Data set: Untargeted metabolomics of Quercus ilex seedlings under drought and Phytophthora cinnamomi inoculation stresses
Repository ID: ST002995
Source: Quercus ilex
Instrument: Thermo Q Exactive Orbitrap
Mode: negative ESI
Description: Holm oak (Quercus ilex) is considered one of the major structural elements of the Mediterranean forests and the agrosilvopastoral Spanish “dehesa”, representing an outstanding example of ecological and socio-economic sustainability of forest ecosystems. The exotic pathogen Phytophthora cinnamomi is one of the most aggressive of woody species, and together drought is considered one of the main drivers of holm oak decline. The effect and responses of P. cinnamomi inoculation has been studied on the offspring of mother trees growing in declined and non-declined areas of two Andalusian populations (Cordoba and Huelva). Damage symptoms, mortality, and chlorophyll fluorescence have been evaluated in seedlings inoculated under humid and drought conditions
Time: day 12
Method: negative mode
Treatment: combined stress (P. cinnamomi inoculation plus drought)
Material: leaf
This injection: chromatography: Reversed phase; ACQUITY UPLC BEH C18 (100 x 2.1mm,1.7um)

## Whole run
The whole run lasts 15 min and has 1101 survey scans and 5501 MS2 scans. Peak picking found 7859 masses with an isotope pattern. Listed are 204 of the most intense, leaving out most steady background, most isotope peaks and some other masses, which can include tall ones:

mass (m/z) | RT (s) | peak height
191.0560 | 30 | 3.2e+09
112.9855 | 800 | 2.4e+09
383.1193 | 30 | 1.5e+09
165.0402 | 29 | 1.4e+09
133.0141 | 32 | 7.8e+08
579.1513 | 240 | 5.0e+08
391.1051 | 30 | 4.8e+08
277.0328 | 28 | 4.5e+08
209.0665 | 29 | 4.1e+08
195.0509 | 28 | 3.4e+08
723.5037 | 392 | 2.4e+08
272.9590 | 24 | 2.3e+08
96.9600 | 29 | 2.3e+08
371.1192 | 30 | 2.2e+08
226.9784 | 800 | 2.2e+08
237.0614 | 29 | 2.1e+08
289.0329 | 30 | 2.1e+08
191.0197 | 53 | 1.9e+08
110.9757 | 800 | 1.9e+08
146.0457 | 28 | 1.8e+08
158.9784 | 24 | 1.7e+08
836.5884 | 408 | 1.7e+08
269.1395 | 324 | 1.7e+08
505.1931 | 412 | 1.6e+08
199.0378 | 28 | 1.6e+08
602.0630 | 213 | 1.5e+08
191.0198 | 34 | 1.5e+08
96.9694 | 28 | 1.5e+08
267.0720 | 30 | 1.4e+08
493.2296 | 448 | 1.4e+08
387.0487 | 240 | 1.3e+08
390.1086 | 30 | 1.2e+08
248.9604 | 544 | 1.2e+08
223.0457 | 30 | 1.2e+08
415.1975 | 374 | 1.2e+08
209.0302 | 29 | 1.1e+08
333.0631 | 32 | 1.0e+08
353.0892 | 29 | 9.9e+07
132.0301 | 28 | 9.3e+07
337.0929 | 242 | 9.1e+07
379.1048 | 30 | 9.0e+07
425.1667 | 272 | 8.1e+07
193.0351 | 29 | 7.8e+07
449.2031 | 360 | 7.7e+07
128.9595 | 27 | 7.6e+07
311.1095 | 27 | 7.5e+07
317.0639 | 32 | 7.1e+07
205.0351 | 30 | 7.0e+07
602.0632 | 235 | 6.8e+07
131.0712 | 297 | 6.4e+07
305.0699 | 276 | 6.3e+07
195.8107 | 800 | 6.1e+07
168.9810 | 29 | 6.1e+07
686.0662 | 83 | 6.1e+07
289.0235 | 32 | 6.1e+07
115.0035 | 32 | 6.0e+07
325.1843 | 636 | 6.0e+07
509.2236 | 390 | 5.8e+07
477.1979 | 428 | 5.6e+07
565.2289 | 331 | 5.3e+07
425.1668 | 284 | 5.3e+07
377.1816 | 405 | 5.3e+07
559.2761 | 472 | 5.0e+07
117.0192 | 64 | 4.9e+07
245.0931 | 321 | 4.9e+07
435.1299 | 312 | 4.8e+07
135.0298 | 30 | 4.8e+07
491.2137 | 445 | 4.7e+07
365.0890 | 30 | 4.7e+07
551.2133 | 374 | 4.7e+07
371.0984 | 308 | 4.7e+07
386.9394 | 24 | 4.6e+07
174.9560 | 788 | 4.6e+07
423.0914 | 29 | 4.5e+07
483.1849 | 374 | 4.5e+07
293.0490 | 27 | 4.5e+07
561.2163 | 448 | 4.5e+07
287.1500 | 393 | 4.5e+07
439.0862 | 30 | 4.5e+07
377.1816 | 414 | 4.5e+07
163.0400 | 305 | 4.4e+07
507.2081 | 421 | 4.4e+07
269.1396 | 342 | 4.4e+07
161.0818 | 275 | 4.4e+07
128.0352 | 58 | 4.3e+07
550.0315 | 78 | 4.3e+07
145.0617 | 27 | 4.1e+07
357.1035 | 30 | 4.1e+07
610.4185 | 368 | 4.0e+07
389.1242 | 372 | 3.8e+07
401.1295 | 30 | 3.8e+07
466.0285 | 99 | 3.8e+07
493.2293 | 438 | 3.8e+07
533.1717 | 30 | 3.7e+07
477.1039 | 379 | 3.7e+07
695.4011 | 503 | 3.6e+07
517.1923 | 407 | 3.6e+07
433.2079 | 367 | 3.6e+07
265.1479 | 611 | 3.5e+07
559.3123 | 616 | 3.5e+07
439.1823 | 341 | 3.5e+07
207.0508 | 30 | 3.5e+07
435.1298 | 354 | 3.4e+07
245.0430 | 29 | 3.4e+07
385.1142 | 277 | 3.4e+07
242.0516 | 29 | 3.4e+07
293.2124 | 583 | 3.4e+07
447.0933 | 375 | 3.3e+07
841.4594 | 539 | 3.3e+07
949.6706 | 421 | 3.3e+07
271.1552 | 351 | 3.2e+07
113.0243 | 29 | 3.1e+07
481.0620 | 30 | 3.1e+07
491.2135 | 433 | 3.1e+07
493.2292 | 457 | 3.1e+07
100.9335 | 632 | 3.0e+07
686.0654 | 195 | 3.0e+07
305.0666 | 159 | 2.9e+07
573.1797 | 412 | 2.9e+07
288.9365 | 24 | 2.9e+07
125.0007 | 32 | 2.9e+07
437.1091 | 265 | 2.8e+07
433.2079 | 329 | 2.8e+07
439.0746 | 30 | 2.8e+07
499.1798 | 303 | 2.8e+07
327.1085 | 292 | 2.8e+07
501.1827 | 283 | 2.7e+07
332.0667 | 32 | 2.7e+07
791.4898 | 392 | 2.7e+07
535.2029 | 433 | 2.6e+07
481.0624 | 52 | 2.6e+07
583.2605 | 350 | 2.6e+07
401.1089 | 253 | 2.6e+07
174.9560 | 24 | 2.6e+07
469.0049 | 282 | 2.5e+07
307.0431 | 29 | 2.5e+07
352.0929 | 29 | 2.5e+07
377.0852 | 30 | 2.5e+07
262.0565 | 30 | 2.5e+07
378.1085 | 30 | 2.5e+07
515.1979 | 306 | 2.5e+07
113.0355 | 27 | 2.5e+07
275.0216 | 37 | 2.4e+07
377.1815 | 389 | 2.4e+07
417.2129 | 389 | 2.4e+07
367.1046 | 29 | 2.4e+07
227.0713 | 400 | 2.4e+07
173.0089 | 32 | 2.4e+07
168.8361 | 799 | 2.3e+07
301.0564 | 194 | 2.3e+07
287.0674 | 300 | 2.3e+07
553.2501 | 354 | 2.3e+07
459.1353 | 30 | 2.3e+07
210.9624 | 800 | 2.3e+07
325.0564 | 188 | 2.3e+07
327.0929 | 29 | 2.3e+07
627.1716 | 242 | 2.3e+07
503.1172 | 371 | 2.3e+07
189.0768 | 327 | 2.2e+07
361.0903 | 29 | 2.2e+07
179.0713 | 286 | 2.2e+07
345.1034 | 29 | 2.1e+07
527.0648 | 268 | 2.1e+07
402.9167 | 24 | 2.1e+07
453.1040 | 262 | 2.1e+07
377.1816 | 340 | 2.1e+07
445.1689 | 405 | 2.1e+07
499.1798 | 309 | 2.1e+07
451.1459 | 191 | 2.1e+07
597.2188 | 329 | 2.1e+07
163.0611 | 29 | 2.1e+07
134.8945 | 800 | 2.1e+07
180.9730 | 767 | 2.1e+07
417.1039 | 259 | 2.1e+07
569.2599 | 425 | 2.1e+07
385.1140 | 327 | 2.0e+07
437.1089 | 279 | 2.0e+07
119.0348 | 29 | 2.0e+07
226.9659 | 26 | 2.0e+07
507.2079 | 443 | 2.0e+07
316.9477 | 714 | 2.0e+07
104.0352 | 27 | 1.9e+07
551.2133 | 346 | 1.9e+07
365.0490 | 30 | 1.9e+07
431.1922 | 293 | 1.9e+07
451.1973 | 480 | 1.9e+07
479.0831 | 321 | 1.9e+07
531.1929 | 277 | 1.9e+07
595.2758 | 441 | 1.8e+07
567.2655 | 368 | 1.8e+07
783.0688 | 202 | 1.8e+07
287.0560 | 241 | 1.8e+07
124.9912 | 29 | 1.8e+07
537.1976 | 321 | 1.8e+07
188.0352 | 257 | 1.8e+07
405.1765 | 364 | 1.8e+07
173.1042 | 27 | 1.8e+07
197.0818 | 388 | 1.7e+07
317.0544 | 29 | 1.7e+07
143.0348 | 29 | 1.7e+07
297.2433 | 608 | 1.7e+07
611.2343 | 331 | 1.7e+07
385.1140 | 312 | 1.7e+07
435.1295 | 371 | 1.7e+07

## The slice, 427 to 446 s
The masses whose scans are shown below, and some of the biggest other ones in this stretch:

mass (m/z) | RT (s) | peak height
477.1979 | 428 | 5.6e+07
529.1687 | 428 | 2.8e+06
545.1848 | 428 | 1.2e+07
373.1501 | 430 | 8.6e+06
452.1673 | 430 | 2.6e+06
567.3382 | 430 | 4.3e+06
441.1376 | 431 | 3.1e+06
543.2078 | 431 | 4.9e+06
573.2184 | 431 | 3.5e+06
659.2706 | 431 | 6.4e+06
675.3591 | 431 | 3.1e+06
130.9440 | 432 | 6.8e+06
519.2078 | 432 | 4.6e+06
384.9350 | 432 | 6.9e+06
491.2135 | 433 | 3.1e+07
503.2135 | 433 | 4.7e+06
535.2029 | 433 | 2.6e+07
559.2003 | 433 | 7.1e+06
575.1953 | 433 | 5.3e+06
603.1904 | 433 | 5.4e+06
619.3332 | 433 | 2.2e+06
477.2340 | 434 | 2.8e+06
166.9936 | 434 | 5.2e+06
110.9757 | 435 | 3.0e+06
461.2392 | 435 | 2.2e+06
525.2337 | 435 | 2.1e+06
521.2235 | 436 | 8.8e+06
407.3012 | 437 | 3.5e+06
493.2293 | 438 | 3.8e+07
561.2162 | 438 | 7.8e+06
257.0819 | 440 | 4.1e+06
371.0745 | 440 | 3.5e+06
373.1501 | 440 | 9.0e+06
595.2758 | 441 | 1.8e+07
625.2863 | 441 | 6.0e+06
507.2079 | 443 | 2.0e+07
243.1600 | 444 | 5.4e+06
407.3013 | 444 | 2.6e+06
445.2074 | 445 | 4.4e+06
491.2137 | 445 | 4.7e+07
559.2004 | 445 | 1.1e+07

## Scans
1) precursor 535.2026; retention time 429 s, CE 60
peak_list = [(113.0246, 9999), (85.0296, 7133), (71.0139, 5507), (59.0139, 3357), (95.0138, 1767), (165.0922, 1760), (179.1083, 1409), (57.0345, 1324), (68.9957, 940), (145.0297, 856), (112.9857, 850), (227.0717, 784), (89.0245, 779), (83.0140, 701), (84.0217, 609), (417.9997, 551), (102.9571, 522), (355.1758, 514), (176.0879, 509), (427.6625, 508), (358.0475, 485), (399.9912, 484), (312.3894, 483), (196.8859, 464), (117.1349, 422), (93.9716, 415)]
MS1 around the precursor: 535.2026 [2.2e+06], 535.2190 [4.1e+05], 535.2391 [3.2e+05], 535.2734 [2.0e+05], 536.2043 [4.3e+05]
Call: Ion formula probably C23H35O14-. (p = 0.80).
Annotated peaks: 355.1758: C18H27O7-; 227.0717: C14H11O3-; 179.1083: C11H15O2-; 165.0922: C10H13O2-; 145.0297: C9H5O2-; 113.0246: C5H5O3-; 95.0138: C5H3O2-; 89.0245: C3H5O3-; 85.0296: C4H5O2-; 83.0140: C4H3O2-; 71.0139: C3H3O2-; 59.0139: C2H3O2-; 57.0345: C3H5O-

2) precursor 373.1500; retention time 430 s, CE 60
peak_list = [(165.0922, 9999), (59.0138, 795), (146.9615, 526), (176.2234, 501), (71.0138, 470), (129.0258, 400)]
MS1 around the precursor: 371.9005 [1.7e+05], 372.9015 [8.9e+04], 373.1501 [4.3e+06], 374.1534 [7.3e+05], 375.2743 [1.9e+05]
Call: Likely formula C16H24O7 ([M+HCOO]-, ion C17H25O9-). (p = 0.97).
Annotated peaks: 165.0922: C10H13O2-; 71.0138: C3H3O2-; 59.0138: C2H3O2-
Possible structures for C16H24O7 [M+HCOO]- (probability): Perilloside B, C=C(C)C1CC=C(C(=O)OC2OC(CO)C(O)C(O)C2O)CC1 13%; 3-Hydroxy-4-isopropylbenzyl alcohol 3-glucoside, CC(C)c1ccc(CO)cc1OC1OC(CO)C(O)C(O)C1O 6%; CC1=C(C(=O)OC2OC(CO)C(O)C(O)C2O)C(C)(C)CC=C1 3%; not listed 78%

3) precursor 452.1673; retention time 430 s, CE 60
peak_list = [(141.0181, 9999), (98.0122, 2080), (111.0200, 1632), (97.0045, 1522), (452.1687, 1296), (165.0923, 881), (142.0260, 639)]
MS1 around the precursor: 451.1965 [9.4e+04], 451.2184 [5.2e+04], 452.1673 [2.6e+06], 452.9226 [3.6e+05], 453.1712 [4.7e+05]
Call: Level 4: C20H27N3O9 | [M-H]-.
Annotated peaks: 452.1687: precursor; 165.0923: C10H13O2-; 142.0260: C4H4N3O3-; 141.0181: C4H3N3O3-•; 111.0200: C4H3N2O2-; 98.0122: C3H2N2O2-•; 97.0045: C3HN2O2-

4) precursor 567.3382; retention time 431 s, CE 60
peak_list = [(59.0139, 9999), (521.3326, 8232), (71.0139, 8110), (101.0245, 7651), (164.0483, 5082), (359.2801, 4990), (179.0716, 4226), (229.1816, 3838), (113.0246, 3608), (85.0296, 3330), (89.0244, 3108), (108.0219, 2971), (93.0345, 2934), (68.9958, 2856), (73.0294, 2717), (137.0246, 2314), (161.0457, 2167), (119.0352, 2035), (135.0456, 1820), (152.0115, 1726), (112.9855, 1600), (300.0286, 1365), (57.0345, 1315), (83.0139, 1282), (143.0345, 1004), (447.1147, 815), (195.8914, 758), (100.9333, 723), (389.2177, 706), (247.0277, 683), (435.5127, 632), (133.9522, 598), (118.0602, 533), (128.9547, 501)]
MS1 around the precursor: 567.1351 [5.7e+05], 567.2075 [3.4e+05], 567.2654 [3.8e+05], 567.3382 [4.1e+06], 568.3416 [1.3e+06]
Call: The ion is C27H51O12-. (p = 0.90).
Annotated peaks: 521.3326: C26H49O10-; 389.2177: C19H33O8-; 359.2801: C20H39O5-; 229.1816: C13H25O3-; 179.0716: C10H11O3-; 164.0483: C9H8O3-•; 161.0457: C6H9O5-; 152.0115: C7H4O4-•; 143.0345: C6H7O4-; 137.0246: C7H5O3-; 135.0456: C8H7O2-; 119.0352: C4H7O4-; 113.0246: C5H5O3-; 108.0219: C6H4O2-•; 101.0245: C4H5O3-; 93.0345: C6H5O-; 89.0244: C3H5O3-; 85.0296: C4H5O2-; 83.0139: C4H3O2-; 73.0294: C3H5O2-; 71.0139: C3H3O2-; 59.0139: C2H3O2-; 57.0345: C3H5O-

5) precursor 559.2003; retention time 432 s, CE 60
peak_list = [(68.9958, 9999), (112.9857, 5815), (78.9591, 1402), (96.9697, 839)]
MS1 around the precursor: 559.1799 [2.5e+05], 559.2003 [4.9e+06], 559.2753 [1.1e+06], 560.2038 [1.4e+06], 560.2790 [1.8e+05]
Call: The ion is C23H36NaO14-. This ion alone may not settle the call. (p = 0.93).
Annotated peaks: 112.9857: C2H2NaO4-; 68.9958: CH2NaO2-

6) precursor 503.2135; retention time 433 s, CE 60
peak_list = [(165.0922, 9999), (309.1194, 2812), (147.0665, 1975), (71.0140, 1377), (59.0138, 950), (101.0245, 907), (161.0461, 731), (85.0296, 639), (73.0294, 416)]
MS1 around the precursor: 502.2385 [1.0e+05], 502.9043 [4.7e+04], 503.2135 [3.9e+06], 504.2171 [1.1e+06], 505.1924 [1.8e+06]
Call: Likely formula C22H34O10 ([M+HCOO]-, ion C23H35O12-). (p = 0.98).
Annotated peaks: 309.1194: C12H21O9-; 165.0922: C10H13O2-; 161.0461: C6H9O5-; 147.0665: C6H11O4-; 101.0245: C4H5O3-; 85.0296: C4H5O2-; 73.0294: C3H5O2-; 71.0140: C3H3O2-; 59.0138: C2H3O2-

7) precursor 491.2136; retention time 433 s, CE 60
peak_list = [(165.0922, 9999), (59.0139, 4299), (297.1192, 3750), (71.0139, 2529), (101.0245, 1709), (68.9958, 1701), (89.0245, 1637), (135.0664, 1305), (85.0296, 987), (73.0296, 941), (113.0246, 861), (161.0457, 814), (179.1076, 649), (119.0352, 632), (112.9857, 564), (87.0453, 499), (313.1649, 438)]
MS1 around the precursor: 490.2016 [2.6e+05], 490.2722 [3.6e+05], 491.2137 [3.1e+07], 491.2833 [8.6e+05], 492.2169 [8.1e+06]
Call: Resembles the [M+HCOO]- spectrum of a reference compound (CC(CCc1ccc(O)cc1)OC1OC(COC2OCC(O)(CO)C2O)C(O)C(O)C1O, m/z 505.1927); the precursor differs by +H2 -O. Ion C22H35O12-, neutral C21H34O10. Treat the relationship as a lead only.
Annotated peaks: 165.0922: C10H13O2-; 161.0457: C6H9O5-; 119.0352: C4H7O4-; 113.0246: C5H5O3-; 101.0245: C4H5O3-; 89.0245: C3H5O3-; 87.0453: C4H7O2-; 85.0296: C4H5O2-; 73.0296: C3H5O2-; 71.0139: C3H3O2-; 59.0139: C2H3O2-

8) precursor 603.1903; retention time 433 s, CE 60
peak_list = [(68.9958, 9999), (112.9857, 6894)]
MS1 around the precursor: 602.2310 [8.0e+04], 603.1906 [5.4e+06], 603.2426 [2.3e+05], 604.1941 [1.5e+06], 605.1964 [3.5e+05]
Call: The ion is C24H36NaO16-. This ion alone may not settle the call. (p = 0.98).
Annotated peaks: 112.9857: C2H2NaO4-; 68.9958: CH2NaO2-

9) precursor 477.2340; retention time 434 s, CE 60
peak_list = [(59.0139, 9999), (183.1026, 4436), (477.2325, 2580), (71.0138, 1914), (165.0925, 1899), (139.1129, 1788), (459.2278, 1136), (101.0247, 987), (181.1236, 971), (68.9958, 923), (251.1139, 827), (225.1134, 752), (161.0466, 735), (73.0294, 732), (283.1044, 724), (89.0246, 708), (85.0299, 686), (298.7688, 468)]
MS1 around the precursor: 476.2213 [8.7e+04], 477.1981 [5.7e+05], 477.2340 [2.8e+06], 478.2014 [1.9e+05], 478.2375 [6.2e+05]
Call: The ion is C22H37O11-. (p = 0.98).
Annotated peaks: 477.2325: precursor; 283.1044: C10H19O9-; 251.1139: C10H19O7-; 225.1134: C12H17O4-; 183.1026: C10H15O3-; 181.1236: C11H17O2-; 165.0925: C10H13O2-; 161.0466: C6H9O5-; 139.1129: C9H15O-; 101.0247: C4H5O3-; 89.0246: C3H5O3-; 85.0299: C4H5O2-; 73.0294: C3H5O2-; 71.0138: C3H3O2-; 59.0139: C2H3O2-

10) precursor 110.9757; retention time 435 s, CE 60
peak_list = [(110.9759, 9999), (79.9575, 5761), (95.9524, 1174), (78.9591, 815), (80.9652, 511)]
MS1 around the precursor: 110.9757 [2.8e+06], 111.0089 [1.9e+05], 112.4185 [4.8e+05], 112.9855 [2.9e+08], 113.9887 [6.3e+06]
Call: Likely Methyl bisulfate, COS(=O)(=O)O (CH4O4S, [M-H]-). (p = 0.81). Likely class: Organic sulfuric acids and derivatives.
Annotated peaks: 110.9759: precursor; 80.9652: HO3S-
Possible structures for CH4O4S [M-H]- (probability): Methyl bisulfate, COS(=O)(=O)O 81%; not listed 19%

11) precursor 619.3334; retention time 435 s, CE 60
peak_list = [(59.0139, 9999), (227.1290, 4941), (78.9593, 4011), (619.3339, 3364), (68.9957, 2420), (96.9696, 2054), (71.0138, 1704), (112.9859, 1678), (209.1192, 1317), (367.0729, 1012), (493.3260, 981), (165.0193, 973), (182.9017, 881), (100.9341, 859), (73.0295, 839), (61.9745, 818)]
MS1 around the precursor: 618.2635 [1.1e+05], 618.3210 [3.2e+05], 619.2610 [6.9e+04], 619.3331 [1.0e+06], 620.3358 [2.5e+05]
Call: Low-mass fragments fit 73.0295 C3H5O2-, 71.0138 C3H3O2-, 59.0139 C2H3O2-.

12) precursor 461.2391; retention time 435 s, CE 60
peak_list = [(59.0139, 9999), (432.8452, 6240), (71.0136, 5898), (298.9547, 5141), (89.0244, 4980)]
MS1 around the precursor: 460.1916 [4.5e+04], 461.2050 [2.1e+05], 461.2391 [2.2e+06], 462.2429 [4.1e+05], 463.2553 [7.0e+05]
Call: The ion is C22H37O10-. (p = 0.92).
Annotated peaks: 89.0244: C3H5O3-; 71.0136: C3H3O2-; 59.0139: C2H3O2-

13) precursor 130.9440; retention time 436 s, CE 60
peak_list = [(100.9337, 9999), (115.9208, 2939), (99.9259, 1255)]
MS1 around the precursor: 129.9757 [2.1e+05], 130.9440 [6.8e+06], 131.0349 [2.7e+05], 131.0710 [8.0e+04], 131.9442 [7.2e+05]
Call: Likely inorganic or metal-containing ion. (p = 0.80)

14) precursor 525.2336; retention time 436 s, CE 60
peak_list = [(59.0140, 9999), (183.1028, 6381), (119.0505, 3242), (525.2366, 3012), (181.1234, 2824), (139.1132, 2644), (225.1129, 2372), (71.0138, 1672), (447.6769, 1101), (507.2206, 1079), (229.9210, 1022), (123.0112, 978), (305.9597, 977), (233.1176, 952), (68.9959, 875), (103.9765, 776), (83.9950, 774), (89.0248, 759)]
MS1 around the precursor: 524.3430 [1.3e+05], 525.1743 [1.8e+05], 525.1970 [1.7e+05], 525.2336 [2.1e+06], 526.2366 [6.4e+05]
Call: Likely formula C26H38O11 ([M-H]-, ion C26H37O11-). (p = 0.94).
Annotated peaks: 525.2366: precursor; 233.1176: C14H17O3-; 225.1129: C12H17O4-; 183.1028: C10H15O3-; 181.1234: C11H17O2-; 139.1132: C9H15O-; 119.0505: C8H7O-; 89.0248: C3H5O3-; 71.0138: C3H3O2-; 59.0140: C2H3O2-

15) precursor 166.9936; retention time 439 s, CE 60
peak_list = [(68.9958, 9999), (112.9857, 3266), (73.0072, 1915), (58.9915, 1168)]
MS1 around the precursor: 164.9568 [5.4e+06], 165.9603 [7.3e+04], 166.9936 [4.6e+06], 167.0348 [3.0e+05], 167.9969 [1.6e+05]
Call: Likely Hexafluoro-2-propanol, OC(C(F)(F)F)C(F)(F)F (C3H2F6O, [M-H]-). (p = 0.72).
Annotated peaks: 68.9958: CF3-
Possible structures for C3H2F6O [M-H]- (probability): Hexafluoro-2-propanol, OC(C(F)(F)F)C(F)(F)F 72%; not listed 28%

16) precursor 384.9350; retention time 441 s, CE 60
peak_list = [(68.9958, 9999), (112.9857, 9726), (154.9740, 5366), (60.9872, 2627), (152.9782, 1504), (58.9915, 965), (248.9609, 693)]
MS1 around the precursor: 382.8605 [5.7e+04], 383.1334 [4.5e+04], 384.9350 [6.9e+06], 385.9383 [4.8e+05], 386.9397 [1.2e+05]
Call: Likely inorganic or metal-containing ion. (p = 0.80)

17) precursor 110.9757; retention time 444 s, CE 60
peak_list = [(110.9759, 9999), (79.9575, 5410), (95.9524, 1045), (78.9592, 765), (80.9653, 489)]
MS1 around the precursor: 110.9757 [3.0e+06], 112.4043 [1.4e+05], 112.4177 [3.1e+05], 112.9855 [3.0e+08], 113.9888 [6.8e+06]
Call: Likely Methyl bisulfate, COS(=O)(=O)O (CH4O4S, [M-H]-). (p = 0.81). Likely class: Organic sulfuric acids and derivatives.
Annotated peaks: 110.9759: precursor; 80.9653: HO3S-
Possible structures for CH4O4S [M-H]- (probability): Methyl bisulfate, COS(=O)(=O)O 81%; not listed 19%

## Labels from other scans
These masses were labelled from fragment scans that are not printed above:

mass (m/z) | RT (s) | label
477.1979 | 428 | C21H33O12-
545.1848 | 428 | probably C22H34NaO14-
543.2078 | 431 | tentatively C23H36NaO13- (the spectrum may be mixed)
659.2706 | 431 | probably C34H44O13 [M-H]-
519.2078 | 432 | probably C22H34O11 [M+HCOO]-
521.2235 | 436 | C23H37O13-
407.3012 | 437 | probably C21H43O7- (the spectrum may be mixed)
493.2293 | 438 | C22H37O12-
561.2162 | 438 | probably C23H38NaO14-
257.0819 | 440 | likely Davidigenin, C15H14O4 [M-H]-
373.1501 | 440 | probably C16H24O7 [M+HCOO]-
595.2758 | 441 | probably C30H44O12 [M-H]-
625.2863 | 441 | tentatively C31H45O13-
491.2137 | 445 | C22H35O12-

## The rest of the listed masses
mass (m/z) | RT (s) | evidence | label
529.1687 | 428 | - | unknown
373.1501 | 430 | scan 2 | probably C16H24O7 [M+HCOO]-
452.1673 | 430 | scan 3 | probably C20H27N3O9 [M-H]-
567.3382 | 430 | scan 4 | C27H51O12-
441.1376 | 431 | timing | probably [M+HCOO+HCOONa]- of the molecule that gives 373.1501 (C16H24O7)
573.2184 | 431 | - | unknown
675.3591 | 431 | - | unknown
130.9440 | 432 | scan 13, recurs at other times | probably an inorganic or metal-containing ion (perhaps background, or a peak's tail)
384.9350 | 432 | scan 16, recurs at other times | probably an inorganic or metal-containing ion (perhaps background, or a peak's tail)
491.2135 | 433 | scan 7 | probably C21H34O10 [M+HCOO]-
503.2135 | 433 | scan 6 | probably C22H34O10 [M+HCOO]-
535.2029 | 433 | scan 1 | tentatively C23H35O14-
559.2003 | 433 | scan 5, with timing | probably [M+HCOO+HCOONa]- of the molecule that gives 491.2135 (C21H34O10)
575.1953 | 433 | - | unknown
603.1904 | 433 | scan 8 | probably C24H36NaO16-
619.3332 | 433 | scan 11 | unknown
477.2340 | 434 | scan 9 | C22H37O11-
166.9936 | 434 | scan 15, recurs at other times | likely Hexafluoro-2-propanol, C3H2F6O [M-H]- (perhaps background, or a peak's tail)
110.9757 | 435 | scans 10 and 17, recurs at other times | likely Methyl bisulfate, CH4O4S [M-H]- (perhaps background, or a peak's tail)
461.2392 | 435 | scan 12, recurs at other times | C22H37O10- (perhaps background, or a peak's tail)
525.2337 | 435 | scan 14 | probably C26H38O11 [M-H]-
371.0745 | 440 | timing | probably [M+CF3COO]- of the molecule that gives 257.0819 (likely Davidigenin)
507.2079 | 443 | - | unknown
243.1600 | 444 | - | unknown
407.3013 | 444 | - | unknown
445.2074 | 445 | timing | probably [M-H]- of the molecule that gives 491.2137 (C21H34O10)
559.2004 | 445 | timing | probably [M+HCOO+HCOONa]- of the molecule that gives 491.2137 (C21H34O10)

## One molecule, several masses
- At 430 s, 2 masses probably come from one molecule, C16H24O7: 373.1501 [M+HCOO]- and 441.1376 [M+HCOO+HCOONa]-.
- At 433 s, 2 masses probably come from one molecule, C21H34O10: 491.2135 [M+HCOO]- and 559.2003 [M+HCOO+HCOONa]-.
- At 440 s, 2 masses probably come from one molecule, likely Davidigenin (C15H14O4): 257.0819 [M-H]- and 371.0745 [M+CF3COO]-.
- At 445 s, 3 masses probably come from one molecule, C21H34O10: 491.2137 [M+HCOO]-, 445.2074 [M-H]- and 559.2004 [M+HCOO+HCOONa]-.